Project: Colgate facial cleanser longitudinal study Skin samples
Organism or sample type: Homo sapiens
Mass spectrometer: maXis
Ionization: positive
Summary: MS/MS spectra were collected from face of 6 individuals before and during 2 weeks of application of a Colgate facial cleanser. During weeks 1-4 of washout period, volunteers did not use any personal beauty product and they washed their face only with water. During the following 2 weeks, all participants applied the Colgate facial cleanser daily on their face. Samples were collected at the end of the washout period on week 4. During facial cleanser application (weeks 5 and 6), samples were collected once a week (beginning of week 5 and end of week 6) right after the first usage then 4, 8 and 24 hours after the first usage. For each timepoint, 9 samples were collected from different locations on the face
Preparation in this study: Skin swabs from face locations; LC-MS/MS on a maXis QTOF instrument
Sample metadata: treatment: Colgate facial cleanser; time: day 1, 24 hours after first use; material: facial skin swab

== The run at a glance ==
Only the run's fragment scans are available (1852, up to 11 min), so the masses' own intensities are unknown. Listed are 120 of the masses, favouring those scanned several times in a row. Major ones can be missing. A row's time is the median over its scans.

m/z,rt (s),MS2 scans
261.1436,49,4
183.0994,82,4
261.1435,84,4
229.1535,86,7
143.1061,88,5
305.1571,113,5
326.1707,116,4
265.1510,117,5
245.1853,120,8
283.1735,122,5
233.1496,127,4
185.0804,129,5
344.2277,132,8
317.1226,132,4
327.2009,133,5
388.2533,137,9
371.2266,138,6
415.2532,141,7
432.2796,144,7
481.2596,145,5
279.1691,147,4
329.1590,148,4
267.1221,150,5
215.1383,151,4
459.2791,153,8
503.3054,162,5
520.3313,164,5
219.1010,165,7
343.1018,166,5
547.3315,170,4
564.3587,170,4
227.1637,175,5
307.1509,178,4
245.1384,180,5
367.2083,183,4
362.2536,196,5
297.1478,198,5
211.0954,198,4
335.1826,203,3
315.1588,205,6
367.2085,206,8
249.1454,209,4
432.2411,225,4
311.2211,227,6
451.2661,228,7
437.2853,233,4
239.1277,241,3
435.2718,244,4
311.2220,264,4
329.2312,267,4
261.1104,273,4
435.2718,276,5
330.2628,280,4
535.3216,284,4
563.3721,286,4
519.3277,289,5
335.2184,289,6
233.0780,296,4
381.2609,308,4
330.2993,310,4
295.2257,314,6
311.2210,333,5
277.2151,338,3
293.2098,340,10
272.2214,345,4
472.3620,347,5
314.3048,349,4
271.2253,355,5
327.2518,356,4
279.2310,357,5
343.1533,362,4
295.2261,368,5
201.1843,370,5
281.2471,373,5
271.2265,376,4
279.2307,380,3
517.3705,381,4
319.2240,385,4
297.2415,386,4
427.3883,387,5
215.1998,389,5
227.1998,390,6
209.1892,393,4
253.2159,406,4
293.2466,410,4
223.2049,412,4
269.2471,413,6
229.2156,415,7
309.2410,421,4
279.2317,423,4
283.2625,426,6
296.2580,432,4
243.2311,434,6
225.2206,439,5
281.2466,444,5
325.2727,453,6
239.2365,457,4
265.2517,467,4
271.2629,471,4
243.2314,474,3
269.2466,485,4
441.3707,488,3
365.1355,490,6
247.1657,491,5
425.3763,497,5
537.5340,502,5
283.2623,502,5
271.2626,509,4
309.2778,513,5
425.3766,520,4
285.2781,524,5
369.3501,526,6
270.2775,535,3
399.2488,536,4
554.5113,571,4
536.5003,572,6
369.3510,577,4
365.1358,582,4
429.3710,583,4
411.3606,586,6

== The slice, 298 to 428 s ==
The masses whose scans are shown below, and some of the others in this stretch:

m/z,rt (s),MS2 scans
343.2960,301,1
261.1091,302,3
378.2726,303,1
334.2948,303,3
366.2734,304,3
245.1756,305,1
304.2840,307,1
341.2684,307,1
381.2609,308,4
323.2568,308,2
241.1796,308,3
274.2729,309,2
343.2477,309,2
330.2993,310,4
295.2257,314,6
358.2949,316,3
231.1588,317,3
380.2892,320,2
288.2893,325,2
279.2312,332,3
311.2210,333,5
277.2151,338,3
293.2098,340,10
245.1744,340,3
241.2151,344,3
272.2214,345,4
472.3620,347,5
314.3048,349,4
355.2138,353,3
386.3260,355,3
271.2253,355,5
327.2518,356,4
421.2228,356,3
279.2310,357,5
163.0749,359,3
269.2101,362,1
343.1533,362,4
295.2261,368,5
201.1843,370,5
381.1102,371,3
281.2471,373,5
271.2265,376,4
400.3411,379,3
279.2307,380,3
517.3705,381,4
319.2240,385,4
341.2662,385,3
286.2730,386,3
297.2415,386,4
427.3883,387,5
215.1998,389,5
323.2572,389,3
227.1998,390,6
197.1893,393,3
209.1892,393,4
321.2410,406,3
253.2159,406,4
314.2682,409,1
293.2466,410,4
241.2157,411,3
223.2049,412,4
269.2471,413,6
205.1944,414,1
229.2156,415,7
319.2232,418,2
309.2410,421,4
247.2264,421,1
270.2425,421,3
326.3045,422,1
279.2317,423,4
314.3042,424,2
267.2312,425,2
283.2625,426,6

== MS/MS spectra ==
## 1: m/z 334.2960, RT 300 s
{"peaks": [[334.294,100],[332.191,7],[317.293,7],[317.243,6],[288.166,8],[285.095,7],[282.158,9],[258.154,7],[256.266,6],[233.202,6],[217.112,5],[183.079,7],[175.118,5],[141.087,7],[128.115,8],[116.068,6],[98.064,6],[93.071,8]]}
Tentative composition C18H40NO4+. A better scan would help confirm this.

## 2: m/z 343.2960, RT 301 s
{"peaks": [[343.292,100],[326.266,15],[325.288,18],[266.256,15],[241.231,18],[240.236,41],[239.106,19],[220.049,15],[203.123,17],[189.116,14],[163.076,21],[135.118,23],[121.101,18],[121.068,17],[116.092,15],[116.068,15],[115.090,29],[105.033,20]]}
Tentative composition C19H39N2O3+. A better scan would help confirm this. Much of the strong signal is not assigned to this ion.

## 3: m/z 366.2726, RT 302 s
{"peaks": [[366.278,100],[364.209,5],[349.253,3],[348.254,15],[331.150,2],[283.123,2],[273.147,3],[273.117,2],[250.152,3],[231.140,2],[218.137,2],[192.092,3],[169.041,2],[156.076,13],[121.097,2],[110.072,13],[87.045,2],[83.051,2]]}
Tentative composition C20H36N3O3+. A better scan would help confirm this.

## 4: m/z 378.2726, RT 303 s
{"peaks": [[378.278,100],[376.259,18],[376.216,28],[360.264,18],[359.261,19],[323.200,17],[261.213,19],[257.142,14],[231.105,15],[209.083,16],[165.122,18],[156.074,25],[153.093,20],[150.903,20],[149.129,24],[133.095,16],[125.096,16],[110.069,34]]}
Losses from the precursor: H2O to 360.264. Small ions: 165.122 C6H17N2O3+. Formula: undetermined. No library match.

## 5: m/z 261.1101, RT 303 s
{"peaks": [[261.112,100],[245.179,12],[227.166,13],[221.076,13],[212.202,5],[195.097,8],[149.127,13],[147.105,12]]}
Tentative composition C13H18NaO4+. A better scan would help confirm this.

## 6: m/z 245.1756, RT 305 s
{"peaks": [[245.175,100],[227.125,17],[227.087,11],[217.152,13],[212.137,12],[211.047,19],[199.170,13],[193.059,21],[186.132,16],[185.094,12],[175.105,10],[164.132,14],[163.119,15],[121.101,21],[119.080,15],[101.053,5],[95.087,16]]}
Losses from the precursor: CH2O2 to 199.170. Formula: undetermined. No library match.

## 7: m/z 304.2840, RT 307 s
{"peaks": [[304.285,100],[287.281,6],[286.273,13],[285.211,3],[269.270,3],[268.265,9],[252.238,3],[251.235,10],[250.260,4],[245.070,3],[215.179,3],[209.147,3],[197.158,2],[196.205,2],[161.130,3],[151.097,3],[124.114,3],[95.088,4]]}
Losses from the precursor: H2O to 286.273, 2 H2O to 268.265. Fragment formulas: 286.273 C17H36NO2+, 268.265 C17H34NO+, 251.235 C17H31O+. Ion C17H38NO3+, likely [M+H]+ of C17H37NO3; structure open.

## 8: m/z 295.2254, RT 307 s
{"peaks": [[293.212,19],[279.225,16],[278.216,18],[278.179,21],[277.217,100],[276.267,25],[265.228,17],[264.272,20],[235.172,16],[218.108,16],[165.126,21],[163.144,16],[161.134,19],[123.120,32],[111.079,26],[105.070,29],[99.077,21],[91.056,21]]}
Losses from the precursor: H2O to 277.217. Small ions: 105.070 C8H9+. Formula: undetermined. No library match.

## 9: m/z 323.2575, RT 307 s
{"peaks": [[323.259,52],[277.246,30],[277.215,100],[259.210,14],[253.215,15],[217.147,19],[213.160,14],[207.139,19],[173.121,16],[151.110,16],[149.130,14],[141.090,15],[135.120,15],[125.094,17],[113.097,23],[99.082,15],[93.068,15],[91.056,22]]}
Losses from the precursor: C2H6O to 277.215. Assigned product ions: 277.215 C18H29O2+, 207.139 C13H19O2+, 113.097 C7H13O+. Composition C20H35O3+; not identified further. Much of the strong signal is not assigned to this ion.

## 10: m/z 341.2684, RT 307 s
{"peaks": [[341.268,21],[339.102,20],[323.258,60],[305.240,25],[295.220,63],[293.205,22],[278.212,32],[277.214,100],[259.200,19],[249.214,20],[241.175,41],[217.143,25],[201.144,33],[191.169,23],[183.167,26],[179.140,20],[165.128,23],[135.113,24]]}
Losses from the precursor: H2O to 323.258. Composition C20H37O4+; not identified further. Much of the strong signal is not assigned to this ion.

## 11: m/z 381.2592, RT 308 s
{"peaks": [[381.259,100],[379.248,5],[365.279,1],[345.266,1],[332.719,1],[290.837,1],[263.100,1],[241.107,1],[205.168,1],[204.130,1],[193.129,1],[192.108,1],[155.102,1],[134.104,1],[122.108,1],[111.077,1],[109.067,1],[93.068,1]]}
Tentative composition C20H38NaO5+. This ion alone may not settle the call.

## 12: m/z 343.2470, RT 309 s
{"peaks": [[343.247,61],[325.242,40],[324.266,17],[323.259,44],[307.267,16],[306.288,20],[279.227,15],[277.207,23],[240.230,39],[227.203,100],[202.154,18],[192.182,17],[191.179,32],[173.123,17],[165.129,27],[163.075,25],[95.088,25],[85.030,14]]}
Tentative composition C19H35O5+. A better scan would help confirm this. Much of the strong signal is not assigned to this ion.

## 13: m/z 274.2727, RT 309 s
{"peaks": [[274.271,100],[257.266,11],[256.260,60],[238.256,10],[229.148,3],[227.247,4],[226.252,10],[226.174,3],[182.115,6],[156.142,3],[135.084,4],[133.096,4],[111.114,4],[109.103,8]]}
Tentative composition C16H36NO2+.

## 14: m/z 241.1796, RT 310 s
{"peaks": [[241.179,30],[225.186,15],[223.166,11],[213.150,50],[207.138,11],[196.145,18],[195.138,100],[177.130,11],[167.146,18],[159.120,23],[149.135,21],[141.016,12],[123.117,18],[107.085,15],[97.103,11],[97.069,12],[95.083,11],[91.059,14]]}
Losses from the precursor: C2H6O to 195.138. Composition C14H25O3+; not identified further. A better scan would help confirm this.

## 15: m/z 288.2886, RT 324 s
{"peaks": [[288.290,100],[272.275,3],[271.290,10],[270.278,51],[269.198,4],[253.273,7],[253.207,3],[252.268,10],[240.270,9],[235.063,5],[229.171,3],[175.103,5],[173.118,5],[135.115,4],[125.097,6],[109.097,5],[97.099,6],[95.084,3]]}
Fragments: 270.278 C17H36NO+, 252.268 C17H34N+. Ion C17H38NO2+, likely [M+H]+ of C17H37NO2; structure open.

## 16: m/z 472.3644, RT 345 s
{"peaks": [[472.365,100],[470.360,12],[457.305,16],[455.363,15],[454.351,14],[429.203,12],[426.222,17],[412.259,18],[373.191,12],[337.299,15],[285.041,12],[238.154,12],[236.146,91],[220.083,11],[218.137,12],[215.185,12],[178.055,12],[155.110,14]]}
Tentative composition C26H50NO6+. A better scan would help confirm this. Much of the strong signal is not assigned to this ion.

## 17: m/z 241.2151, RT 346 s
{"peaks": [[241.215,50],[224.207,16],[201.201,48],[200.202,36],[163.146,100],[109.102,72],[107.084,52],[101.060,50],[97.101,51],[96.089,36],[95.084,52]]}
Peaks explained: 109.102 C8H13+, 101.060 C5H9O2+, 97.101 C7H13+, 95.084 C7H11+. Composition C15H29O2+; not identified further.

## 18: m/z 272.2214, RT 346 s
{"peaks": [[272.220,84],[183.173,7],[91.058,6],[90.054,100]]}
[M+H]+ of C15H29NO3; a weak lead is N-Dodecanoyl-N-methylglycine, CCCCCCCCCCCC(=O)N(C)CC(=O)O or something close to it. Class: Carboxylic acids and derivatives. A better scan would help confirm this.
Chance of each structure for C15H29NO3 [M+H]+: N-Dodecanoyl-N-methylglycine, CCCCCCCCCCCC(=O)N(C)CC(=O)O: 47% | none of these: 53%

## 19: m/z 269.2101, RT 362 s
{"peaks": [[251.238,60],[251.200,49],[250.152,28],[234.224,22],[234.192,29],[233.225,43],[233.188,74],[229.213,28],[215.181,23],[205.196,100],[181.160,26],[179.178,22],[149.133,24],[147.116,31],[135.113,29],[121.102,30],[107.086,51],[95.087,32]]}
Assigned ions: 233.188 C16H25O+, 205.196 C15H25+, 107.086 C8H11+. Composition C16H29O3+; not identified further.

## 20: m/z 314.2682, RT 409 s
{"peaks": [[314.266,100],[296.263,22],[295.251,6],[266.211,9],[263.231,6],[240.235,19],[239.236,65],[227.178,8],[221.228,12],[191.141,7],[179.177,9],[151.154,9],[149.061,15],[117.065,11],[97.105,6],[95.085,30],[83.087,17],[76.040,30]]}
Fragment formulas: 239.236 C16H31O+, 95.085 C7H11+, 76.040 C2H6NO2+. [M+H]+ of C18H35NO3: N-palmitoylglycine, CCCCCCCCCCCCCCCC(=O)NCC(=O)O, or an isomer much like it. Class: Carboxylic acids and derivatives.
Chance of each structure for C18H35NO3 [M+H]+: N-palmitoylglycine, CCCCCCCCCCCCCCCC(=O)NCC(=O)O: 43% | none of these: 57%

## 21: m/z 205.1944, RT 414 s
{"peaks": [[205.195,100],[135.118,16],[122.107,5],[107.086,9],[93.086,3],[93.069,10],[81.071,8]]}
Assigned product ions: 135.118 C10H15+, 93.069 C7H9+. Composition C15H25+; not identified further.

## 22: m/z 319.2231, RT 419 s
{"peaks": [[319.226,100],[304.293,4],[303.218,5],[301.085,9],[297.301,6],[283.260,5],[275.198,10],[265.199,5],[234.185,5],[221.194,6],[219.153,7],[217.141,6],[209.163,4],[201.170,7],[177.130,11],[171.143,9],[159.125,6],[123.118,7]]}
Composition C18H32NaO3+; not identified further. This ion alone may not settle the call.

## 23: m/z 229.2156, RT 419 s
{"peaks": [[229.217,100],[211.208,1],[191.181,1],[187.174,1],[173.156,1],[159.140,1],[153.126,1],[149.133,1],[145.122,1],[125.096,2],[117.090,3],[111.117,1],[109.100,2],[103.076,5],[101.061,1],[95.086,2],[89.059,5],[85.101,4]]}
Fragment formulas: 117.090 C6H13O2+, 103.076 C5H11O2+, 85.101 C6H13+. Likely the lipid FA 14:0 (C14H28O2, [M+H]+).

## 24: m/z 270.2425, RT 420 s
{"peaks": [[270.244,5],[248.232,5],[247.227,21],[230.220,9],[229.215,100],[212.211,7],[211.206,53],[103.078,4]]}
Fragment formulas: 229.215 C14H29O2+, 211.206 C14H27O+. Tentative composition C16H32NO2+.

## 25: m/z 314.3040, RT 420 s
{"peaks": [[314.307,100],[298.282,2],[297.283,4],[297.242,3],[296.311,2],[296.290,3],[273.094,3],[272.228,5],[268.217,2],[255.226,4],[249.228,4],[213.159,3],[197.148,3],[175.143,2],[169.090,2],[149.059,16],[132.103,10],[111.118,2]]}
Tentative composition C19H40NO2+.

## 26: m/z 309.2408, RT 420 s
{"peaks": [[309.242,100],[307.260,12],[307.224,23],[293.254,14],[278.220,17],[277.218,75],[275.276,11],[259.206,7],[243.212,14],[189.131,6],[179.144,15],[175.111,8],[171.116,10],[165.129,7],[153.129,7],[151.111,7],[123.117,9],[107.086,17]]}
Assigned product ions: 277.218 C18H29O2+, 243.212 C18H27+, 179.144 C12H19O+, 165.129 C11H17O+, 123.117 C9H15+, 107.086 C8H11+. Tentative composition C19H33O3+. Class: Fatty Acyls.

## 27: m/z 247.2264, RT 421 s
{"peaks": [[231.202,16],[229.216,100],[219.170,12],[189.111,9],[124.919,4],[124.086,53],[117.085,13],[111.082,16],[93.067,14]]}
Losses from the precursor: H2O to 229.216. Tentative composition C14H31O3+. A better scan would help confirm this.

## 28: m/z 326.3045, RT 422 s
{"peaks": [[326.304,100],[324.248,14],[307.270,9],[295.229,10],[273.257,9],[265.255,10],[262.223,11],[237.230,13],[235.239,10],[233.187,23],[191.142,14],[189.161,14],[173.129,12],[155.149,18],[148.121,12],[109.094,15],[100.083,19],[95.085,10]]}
Peaks explained: 273.257 C20H33+, 95.085 C7H11+. Composition C20H40NO2+; not identified further.

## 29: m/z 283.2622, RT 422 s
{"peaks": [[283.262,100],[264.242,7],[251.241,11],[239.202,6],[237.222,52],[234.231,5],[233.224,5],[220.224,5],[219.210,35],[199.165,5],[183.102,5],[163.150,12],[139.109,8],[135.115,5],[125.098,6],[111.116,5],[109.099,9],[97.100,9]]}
Losses from the precursor: C2H6O to 237.222. Fragment formulas: 237.222 C16H29O+, 219.210 C16H27+, 111.116 C8H15+, 97.100 C7H13+. Likely the lipid FA 16:1 ethyl ester (C18H34O2, [M+H]+).

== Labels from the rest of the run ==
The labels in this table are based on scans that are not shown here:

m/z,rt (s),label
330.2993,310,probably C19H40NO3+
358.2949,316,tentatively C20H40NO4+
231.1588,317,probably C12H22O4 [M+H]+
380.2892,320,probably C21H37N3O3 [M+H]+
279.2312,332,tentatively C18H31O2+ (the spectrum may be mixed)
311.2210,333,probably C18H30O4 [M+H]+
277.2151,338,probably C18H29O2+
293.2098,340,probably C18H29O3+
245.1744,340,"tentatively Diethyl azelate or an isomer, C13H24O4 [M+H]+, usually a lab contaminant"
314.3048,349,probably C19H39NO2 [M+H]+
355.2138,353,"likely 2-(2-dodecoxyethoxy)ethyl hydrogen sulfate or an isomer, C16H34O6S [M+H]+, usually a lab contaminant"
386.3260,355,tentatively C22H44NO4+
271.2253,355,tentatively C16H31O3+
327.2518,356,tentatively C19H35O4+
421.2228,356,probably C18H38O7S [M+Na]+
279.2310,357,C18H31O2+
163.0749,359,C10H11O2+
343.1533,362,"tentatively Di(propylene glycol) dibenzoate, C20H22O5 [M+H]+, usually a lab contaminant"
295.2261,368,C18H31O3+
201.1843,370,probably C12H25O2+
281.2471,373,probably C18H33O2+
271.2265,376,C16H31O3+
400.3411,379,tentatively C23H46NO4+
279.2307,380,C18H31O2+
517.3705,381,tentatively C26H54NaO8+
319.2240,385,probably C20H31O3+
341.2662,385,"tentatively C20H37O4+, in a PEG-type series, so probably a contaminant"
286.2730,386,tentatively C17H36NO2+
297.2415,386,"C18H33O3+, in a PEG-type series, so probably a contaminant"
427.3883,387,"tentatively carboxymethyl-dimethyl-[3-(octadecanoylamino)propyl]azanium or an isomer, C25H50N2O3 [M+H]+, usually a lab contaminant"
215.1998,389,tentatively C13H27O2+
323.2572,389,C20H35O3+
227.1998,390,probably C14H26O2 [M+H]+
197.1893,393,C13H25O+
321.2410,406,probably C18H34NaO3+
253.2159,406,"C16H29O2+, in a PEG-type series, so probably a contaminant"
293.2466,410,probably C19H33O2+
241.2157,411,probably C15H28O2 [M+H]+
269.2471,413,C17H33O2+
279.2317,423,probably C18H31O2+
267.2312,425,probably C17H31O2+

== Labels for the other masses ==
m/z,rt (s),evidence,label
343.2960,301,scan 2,tentatively C19H39N2O3+ (the spectrum may be mixed)
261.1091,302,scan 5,tentatively C13H18NaO4+
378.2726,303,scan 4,unknown
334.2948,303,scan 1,tentatively C18H40NO4+
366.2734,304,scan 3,tentatively C20H36N3O3+
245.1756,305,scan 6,unknown
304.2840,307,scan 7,probably C17H37NO3 [M+H]+
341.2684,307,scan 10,probably C20H37O4+ (the spectrum may be mixed)
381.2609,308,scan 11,tentatively C20H38NaO5+
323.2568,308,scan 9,probably C20H35O3+ (the spectrum may be mixed)
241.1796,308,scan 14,probably C14H25O3+
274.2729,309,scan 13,tentatively C16H36NO2+
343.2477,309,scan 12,tentatively C19H35O5+ (the spectrum may be mixed)
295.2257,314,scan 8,unknown
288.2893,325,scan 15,probably C17H37NO2 [M+H]+
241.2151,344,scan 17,probably C15H29O2+
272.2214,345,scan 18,"tentatively N-Dodecanoyl-N-methylglycine or an isomer, C15H29NO3 [M+H]+, usually a lab contaminant"
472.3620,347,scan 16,tentatively C26H50NO6+ (the spectrum may be mixed)
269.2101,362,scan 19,C16H29O3+
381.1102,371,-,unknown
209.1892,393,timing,probably [M+H-H2O]+ of the molecule that gives 227.1998 (C14H26O2)
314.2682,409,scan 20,"N-palmitoylglycine or an isomer, C18H35NO3 [M+H]+"
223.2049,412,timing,probably [M+H-H2O]+ of the molecule that gives 241.2157 (C15H28O2)
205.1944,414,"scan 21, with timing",probably [M+H-2H2O]+ of the molecule that gives 241.2157 (C15H28O2)
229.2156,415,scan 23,"likely FA 14:0, C14H28O2 [M+H]+"
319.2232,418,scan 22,probably C18H32NaO3+
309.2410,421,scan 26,tentatively C19H33O3+
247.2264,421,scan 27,tentatively C14H31O3+
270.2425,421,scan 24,tentatively C16H32NO2+
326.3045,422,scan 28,probably C20H40NO2+
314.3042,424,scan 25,tentatively C19H40NO2+
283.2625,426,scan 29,"likely FA 16:1 ethyl ester, C18H34O2 [M+H]+"

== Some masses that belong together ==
- At 390 s, 2 masses probably come from one molecule, C14H26O2: 227.1998 [M+H]+ and 209.1892 [M+H-H2O]+.
- At 411 s, 3 masses probably come from one molecule, C15H28O2: 241.2157 [M+H]+, 223.2049 [M+H-H2O]+ and 205.1944 [M+H-2H2O]+.